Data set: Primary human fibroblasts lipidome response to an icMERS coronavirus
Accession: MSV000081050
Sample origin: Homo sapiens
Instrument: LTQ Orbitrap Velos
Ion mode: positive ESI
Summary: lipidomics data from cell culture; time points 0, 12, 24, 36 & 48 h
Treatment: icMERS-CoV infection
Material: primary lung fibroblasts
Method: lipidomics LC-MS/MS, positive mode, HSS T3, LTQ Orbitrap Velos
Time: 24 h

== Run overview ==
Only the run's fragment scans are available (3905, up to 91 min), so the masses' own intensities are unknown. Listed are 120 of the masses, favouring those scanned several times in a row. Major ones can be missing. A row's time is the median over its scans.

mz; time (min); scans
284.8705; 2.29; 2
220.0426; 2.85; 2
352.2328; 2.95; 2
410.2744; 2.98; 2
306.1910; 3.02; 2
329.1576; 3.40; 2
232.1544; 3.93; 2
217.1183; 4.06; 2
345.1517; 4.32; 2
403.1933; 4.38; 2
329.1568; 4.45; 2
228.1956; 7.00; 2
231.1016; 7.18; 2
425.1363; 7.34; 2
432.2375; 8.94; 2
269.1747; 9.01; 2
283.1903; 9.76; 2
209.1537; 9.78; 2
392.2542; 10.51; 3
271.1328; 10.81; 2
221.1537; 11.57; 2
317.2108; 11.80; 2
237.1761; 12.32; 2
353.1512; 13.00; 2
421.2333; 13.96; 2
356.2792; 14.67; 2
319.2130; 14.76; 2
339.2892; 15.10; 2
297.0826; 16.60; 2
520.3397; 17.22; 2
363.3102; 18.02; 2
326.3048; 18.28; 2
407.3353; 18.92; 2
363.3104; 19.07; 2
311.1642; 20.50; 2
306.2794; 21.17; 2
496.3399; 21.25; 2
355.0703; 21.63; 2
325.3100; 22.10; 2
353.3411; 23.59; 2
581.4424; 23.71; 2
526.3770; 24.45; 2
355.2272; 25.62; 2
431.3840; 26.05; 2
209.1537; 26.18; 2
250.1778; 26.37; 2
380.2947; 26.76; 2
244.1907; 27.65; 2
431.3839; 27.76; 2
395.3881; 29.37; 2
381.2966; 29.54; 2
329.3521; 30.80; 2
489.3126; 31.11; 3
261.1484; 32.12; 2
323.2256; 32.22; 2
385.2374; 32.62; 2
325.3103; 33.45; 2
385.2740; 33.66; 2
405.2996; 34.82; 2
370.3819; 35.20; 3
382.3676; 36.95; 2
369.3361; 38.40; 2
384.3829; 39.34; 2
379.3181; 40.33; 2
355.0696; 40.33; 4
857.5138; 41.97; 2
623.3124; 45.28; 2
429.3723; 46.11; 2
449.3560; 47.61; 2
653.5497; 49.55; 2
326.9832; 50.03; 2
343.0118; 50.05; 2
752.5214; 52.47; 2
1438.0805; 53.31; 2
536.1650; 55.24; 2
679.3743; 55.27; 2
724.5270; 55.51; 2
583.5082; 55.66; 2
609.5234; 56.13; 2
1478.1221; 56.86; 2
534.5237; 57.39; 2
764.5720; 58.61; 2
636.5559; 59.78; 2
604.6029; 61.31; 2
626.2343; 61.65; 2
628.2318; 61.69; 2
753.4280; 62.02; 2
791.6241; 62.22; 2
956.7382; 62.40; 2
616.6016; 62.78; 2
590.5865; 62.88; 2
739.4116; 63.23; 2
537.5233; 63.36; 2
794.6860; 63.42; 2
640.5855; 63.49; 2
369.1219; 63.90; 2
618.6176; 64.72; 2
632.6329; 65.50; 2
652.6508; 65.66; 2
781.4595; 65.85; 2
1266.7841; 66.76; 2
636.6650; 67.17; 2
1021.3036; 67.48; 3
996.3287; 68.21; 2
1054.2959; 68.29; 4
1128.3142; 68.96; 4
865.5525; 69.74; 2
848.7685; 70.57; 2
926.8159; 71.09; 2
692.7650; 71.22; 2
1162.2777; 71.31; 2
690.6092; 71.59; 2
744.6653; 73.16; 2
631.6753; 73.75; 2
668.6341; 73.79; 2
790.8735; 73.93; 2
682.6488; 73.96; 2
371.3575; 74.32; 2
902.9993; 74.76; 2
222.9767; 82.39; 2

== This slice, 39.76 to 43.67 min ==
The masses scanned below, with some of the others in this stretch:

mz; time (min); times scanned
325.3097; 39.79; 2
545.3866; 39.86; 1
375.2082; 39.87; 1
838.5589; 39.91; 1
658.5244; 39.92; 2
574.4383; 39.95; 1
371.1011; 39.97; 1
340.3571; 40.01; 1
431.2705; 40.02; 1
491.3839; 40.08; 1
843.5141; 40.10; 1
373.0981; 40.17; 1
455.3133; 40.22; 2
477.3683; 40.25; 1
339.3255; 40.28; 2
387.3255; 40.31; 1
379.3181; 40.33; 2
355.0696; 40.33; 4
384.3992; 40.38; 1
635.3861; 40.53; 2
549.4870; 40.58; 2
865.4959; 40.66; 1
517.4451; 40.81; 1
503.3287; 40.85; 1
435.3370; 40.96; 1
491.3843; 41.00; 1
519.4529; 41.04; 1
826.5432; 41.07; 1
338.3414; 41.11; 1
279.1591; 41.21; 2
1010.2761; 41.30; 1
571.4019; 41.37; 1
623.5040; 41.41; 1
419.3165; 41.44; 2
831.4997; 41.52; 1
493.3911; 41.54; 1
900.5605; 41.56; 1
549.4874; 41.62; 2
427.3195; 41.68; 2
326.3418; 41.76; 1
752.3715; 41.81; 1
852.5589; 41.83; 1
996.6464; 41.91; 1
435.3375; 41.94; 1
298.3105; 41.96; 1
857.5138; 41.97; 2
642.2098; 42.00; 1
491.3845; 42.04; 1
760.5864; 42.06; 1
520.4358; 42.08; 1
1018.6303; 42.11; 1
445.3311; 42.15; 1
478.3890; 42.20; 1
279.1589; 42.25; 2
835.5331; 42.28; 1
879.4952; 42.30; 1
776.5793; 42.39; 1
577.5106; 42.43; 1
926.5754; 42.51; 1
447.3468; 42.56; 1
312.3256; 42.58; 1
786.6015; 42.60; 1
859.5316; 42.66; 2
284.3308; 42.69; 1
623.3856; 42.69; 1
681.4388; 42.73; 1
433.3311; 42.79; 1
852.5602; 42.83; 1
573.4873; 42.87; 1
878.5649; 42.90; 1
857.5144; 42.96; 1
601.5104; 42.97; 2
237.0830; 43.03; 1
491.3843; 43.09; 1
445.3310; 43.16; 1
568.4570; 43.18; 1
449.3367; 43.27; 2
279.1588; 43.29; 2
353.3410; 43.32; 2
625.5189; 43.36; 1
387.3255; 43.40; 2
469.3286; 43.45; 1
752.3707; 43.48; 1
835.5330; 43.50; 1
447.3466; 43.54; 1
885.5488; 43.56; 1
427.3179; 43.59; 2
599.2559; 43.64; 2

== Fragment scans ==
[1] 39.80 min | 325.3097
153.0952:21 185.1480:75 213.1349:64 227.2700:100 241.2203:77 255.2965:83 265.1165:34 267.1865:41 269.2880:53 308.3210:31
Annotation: Tentative composition C21H41O2+. This scan alone may not settle the call. Much of the strong signal is not assigned to this ion.

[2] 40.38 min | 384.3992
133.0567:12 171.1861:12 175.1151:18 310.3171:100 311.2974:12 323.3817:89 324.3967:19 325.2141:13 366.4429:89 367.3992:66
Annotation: By mass alone: 171.1861 C10H23N2+. No formula scored well. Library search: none.

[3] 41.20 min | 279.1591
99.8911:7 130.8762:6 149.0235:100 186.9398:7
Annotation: Likely formula C16H22O4 ([M+H]+, ion C16H23O4+).
Structure candidates for C16H22O4 [M+H]+, most likely first:
Dibutyl phthalate, CCCCOC(=O)c1ccccc1C(=O)OCCCC, p=30%
Diisobutyl phthalate, CC(C)COC(=O)c1ccccc1C(=O)OCC(C)C, p=8%
Octyl hydrogen phthalate, CCCCCCCCOC(=O)c1ccccc1C(=O)O, p=7%
2-Methyl butyl propyl phthalate, CCCOC(=O)c1ccccc1C(=O)OCC(C)CC, p=3%
something else, p=52%
Peaks:
149.0235 C8H5O3+

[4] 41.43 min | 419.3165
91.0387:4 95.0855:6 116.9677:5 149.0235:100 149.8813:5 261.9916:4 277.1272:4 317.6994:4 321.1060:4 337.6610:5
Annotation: Likely formula C26H42O4 ([M+H]+, ion C26H43O4+). This scan alone may not settle the call.
Structure candidates for C26H42O4 [M+H]+, most likely first:
Diisononyl phthalate, CC(C)CCCCCCOC(=O)c1ccccc1C(=O)OCCCCCCC(C)C, p=24%
Octyl decyl phthalate, CCCCCCCCCCOC(=O)c1ccccc1C(=O)OCCCCCCCC, p=4%
2-O-(5-methylhexyl) 1-O-undecyl benzene-1,2-dicarboxylate, CCCCCCCCCCCOC(=O)c1ccccc1C(=O)OCCCCC(C)C, p=4%
1-O-dodecyl 2-O-(4-methylpentyl) benzene-1,2-dicarboxylate, CCCCCCCCCCCCOC(=O)c1ccccc1C(=O)OCCCC(C)C, p=3%
Dinonyl phthalate, CCCCCCCCCOC(=O)c1ccccc1C(=O)OCCCCCCCCC, p=3%
something else, p=62%
Peaks:
91.0387 C3H7O3+
95.0855 C7H11+
149.0235 C8H5O3+

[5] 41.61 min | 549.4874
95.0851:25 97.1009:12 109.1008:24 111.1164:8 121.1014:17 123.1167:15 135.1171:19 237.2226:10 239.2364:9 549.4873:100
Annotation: Likely formula C35H66O5 ([M+H-H2O]+, ion C35H65O4+).
Peaks:
95.0851 C7H11+
97.1009 C7H13+
109.1008 C8H13+
111.1164 C8H15+
121.1014 C9H13+
123.1167 C9H15+
135.1171 C10H15+
239.2364 C16H31O+
549.4873 C35H65O4+ (precursor)

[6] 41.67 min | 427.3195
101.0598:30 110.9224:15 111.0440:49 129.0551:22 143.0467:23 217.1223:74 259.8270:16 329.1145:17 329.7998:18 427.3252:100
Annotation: By mass alone: 129.0551 C6H9O3+, 111.0440 C6H7O2+, 101.0598 C5H9O2+. Tentative formulas, best first: C28H43O3+ 0.30. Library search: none.

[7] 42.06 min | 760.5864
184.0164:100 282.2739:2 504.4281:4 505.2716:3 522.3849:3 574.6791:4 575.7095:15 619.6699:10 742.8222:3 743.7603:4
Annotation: Tentative composition C42H83NO8P+.
Peaks:
184.0164 C7H7NO3P+

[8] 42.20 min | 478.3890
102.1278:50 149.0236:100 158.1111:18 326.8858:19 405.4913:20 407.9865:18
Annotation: Tentative composition C29H52NO4+.
Peaks:
149.0236 C8H5O3+

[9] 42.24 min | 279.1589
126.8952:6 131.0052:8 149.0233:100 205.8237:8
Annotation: Likely formula C16H22O4 ([M+H]+, ion C16H23O4+). Likely class: Benzene and substituted derivatives.
Peaks:
149.0233 C8H5O3+

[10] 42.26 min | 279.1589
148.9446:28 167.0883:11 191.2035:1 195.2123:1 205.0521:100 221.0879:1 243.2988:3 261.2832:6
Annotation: Ion formula C16H23O4+; adduct and structure open. This scan alone may not settle the call. Much of the strong signal is not assigned to this ion.

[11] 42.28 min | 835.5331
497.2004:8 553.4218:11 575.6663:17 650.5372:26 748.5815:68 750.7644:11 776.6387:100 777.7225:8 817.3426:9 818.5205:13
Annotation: Tentative composition C43H80O13P+. Another ion of the same compound would help confirm this. Much of the strong signal is not assigned to this ion.

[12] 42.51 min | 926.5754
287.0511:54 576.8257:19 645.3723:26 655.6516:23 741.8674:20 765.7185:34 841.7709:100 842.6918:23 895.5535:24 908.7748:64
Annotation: Tentative composition C49H85NO13P+. Much of the strong signal is not assigned to this ion.

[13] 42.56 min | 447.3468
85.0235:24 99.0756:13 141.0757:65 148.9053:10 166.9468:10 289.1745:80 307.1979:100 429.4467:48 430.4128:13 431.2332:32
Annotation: Tentative composition C28H47O4+. Much of the strong signal is not assigned to this ion.

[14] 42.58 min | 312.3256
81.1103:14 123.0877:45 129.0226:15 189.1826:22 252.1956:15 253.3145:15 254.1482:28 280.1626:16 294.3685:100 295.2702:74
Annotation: Tentative composition C20H42NO+. This scan alone may not settle the call. Much of the strong signal is not assigned to this ion.

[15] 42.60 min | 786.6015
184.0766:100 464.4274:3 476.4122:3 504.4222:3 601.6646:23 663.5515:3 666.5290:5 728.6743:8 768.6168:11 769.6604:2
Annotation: Tentative composition C44H85NO8P+.

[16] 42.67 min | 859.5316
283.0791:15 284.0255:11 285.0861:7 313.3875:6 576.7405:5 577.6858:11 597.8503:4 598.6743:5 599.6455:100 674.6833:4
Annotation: Tentative composition C45H80O13P+. This scan alone may not settle the call. Much of the strong signal is not assigned to this ion.

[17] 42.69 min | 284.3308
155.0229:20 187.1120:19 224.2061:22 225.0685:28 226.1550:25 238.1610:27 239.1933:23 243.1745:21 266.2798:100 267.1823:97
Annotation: Tentative composition C19H42N+. Much of the strong signal is not assigned to this ion.

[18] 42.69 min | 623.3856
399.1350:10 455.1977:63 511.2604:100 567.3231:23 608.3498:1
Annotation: Mass differences fit C4H8 to 567.3231. Tentative formulas, best first: C38H56O5P+ 0.34. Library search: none.

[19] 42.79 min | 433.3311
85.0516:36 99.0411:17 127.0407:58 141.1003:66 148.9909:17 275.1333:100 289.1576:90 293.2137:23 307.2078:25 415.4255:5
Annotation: Tentative composition C27H45O4+. This scan alone may not settle the call. Much of the strong signal is not assigned to this ion.

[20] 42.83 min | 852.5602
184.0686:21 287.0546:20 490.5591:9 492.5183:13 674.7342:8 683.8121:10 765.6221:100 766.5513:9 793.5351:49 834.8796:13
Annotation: Tentative composition C43H83NO13P+. Another ion of the same compound would help confirm this. Much of the strong signal is not assigned to this ion.

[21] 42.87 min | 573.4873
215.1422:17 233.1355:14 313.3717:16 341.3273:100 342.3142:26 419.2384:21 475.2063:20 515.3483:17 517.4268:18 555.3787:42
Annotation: Tentative composition C37H65O4+. This scan alone may not settle the call. Much of the strong signal is not assigned to this ion.

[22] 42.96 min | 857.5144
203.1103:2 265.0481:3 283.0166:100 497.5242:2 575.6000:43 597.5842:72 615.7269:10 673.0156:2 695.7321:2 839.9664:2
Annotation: Tentative composition C43H79NaO13P+.

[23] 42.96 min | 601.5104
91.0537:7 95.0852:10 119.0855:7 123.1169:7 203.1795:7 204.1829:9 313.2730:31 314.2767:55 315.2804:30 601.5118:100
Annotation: By mass alone: 123.1169 C9H15+, 119.0855 C9H11+, 95.0852 C7H11+, 91.0537 C7H7+. No formula scored well. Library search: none.

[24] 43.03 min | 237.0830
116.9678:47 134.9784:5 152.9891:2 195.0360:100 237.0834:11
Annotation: Reads as inorganic or metal-containing ion.

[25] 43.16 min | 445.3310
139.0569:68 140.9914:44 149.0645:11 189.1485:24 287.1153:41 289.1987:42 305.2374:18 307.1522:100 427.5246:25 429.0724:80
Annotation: Tentative composition C28H45O4+. This scan alone may not settle the call. Much of the strong signal is not assigned to this ion.

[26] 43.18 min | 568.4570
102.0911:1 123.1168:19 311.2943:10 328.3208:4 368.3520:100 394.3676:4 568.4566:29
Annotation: Tentative composition C33H62NO6+.
Peaks:
123.1168 C9H15+
311.2943 C20H39O2+
368.3520 C23H46NO2+
394.3676 C25H48NO2+
568.4566 C33H62NO6+ (precursor)

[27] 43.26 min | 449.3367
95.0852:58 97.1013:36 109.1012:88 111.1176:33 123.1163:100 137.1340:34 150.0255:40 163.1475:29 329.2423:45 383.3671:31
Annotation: Tentative composition C26H45N2O4+.
Peaks:
95.0852 C7H11+
97.1013 C7H13+
109.1012 C8H13+
111.1176 C8H15+
123.1163 C9H15+
163.1475 C12H19+
329.2423 C17H33N2O4+

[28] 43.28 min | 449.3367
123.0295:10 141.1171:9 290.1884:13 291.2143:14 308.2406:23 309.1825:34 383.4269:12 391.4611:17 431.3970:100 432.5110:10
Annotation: Tentative composition C26H45N2O4+. This scan alone may not settle the call. Much of the strong signal is not assigned to this ion.

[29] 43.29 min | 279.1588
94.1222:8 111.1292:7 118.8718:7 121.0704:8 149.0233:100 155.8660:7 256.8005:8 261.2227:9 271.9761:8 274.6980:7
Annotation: Likely formula C16H22O4 ([M+H]+, ion C16H23O4+). Likely class: Benzene and substituted derivatives.
Structure candidates for C16H22O4 [M+H]+, most likely first:
Octyl hydrogen phthalate, CCCCCCCCOC(=O)c1ccccc1C(=O)O, p=13%
Diisobutyl phthalate, CC(C)COC(=O)c1ccccc1C(=O)OCC(C)C, p=5%
Dibutyl phthalate, CCCCOC(=O)c1ccccc1C(=O)OCCCC, p=5%
something else, p=77%
Peaks:
149.0233 C8H5O3+

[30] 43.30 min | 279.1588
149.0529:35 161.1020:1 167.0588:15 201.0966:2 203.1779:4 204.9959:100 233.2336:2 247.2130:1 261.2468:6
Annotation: Ion formula C16H23O4+; adduct and structure open. This scan alone may not settle the call. Much of the strong signal is not assigned to this ion.

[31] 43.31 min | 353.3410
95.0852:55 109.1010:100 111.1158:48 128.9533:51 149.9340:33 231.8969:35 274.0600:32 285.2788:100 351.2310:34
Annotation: Tentative composition C23H45O2+.
Peaks:
95.0852 C7H11+
109.1010 C8H13+
111.1158 C8H15+
285.2788 C18H37O2+ (loss of C5H8)

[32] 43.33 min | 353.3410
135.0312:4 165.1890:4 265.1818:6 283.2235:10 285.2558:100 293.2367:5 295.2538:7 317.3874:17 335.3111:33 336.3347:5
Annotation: Tentative composition C23H45O2+. This scan alone may not settle the call. Much of the strong signal is not assigned to this ion.

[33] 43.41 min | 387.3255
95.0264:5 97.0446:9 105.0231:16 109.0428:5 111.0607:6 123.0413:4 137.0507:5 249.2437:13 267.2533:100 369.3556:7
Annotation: Ion formula C26H43O2+; adduct and structure open. This scan alone may not settle the call. Much of the strong signal is not assigned to this ion.

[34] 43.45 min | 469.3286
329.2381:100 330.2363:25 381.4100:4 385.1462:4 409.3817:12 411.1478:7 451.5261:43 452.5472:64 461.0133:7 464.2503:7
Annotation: Tentative composition C28H46NaO4+. This scan alone may not settle the call.

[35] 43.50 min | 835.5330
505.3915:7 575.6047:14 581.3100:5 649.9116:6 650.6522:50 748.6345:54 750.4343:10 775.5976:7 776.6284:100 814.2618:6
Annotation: Tentative composition C43H80O13P+. Another ion of the same compound would help confirm this. Much of the strong signal is not assigned to this ion.

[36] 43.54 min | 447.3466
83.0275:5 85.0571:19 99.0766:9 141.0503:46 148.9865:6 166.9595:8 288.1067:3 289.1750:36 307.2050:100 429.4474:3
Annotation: Tentative composition C28H47O4+. This scan alone may not settle the call. Much of the strong signal is not assigned to this ion.

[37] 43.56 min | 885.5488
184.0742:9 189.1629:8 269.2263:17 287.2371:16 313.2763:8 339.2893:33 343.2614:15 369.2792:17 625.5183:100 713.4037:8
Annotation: Likely formula C47H81O13P ([M+H]+, ion C47H82O13P+).
Peaks:
189.1629 C14H21+
269.2263 C20H29+
287.2371 C20H31O+
339.2893 C21H39O3+
369.2792 C25H37O2+
713.4037 C37H62O11P+

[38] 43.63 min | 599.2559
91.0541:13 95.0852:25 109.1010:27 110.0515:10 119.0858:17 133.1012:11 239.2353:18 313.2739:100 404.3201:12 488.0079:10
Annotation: By mass alone: 133.1012 C10H13+, 119.0858 C9H11+, 109.1010 C8H13+, 95.0852 C7H11+, 91.0541 C7H7+. Tentative formulas, best first: C25H43O16+ 0.28. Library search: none.

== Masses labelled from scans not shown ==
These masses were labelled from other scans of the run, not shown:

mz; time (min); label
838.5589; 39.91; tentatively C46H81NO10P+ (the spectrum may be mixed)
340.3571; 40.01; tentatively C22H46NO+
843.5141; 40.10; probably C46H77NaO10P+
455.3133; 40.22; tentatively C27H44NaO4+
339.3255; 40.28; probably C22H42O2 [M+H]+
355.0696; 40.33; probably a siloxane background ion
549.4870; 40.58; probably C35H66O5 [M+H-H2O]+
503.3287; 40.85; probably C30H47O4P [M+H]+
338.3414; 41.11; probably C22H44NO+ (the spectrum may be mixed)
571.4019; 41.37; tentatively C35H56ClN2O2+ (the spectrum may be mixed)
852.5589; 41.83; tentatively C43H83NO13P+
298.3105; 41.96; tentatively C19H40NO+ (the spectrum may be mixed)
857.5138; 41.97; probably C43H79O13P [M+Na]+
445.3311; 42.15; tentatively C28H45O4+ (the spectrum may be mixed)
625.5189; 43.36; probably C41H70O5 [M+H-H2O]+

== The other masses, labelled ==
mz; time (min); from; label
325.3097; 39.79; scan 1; tentatively C21H41O2+ (the spectrum may be mixed)
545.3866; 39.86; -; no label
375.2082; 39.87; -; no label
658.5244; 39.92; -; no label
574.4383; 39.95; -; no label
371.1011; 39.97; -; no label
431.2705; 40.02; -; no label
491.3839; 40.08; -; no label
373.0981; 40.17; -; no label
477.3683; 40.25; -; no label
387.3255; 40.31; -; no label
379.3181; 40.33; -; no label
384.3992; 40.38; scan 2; no label
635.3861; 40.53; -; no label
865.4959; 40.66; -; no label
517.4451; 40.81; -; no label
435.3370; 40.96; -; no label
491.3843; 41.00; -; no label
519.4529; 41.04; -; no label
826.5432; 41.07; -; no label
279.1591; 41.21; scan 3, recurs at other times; probably C16H22O4 [M+H]+ (perhaps background, or a peak's tail)
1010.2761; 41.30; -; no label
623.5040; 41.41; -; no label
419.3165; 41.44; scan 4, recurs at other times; probably C26H42O4 [M+H]+ (perhaps background, or a peak's tail)
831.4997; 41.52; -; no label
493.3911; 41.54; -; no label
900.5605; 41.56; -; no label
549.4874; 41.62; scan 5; probably C35H66O5 [M+H-H2O]+
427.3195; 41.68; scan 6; no label
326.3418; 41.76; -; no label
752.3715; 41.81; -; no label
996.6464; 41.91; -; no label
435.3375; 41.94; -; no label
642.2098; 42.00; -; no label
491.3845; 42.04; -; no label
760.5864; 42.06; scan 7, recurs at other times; tentatively C42H83NO8P+ (perhaps background, or a peak's tail)
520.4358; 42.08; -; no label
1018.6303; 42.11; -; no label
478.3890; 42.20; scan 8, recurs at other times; tentatively C29H52NO4+ (perhaps background, or a peak's tail)
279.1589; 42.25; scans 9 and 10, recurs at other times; probably C16H22O4 [M+H]+ (perhaps background, or a peak's tail)
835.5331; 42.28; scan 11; tentatively C43H80O13P+ (the spectrum may be mixed)
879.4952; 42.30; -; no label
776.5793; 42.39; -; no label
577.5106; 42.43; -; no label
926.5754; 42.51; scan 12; tentatively C49H85NO13P+ (the spectrum may be mixed)
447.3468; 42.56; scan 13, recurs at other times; tentatively C28H47O4+ (the spectrum may be mixed) (perhaps background, or a peak's tail)
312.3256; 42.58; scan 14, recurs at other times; tentatively C20H42NO+ (the spectrum may be mixed) (perhaps background, or a peak's tail)
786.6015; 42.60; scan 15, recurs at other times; tentatively C44H85NO8P+ (perhaps background, or a peak's tail)
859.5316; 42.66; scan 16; tentatively C45H80O13P+ (the spectrum may be mixed)
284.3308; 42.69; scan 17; tentatively C19H42N+ (the spectrum may be mixed)
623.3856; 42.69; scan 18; no label
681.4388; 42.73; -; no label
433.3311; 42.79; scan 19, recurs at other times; tentatively C27H45O4+ (the spectrum may be mixed) (perhaps background, or a peak's tail)
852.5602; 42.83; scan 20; tentatively C43H83NO13P+ (the spectrum may be mixed)
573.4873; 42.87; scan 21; tentatively C37H65O4+ (the spectrum may be mixed)
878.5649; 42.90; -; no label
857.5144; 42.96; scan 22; tentatively C43H79NaO13P+
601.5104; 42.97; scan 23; no label
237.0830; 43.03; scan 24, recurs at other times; probably an inorganic or metal-containing ion (perhaps background, or a peak's tail)
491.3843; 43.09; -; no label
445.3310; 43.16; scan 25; tentatively C28H45O4+ (the spectrum may be mixed)
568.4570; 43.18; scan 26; tentatively C33H62NO6+
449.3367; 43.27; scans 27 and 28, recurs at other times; tentatively C26H45N2O4+ (perhaps background, or a peak's tail)
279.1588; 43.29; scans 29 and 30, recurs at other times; probably C16H22O4 [M+H]+ (perhaps background, or a peak's tail)
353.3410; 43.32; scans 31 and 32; tentatively C23H45O2+
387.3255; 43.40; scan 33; probably C26H43O2+ (the spectrum may be mixed)
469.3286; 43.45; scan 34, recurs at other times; tentatively C28H46NaO4+ (perhaps background, or a peak's tail)
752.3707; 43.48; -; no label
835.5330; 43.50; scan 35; tentatively C43H80O13P+ (the spectrum may be mixed)
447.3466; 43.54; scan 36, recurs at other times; tentatively C28H47O4+ (the spectrum may be mixed) (perhaps background, or a peak's tail)
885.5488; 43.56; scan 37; probably C47H81O13P [M+H]+
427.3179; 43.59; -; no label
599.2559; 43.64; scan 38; no label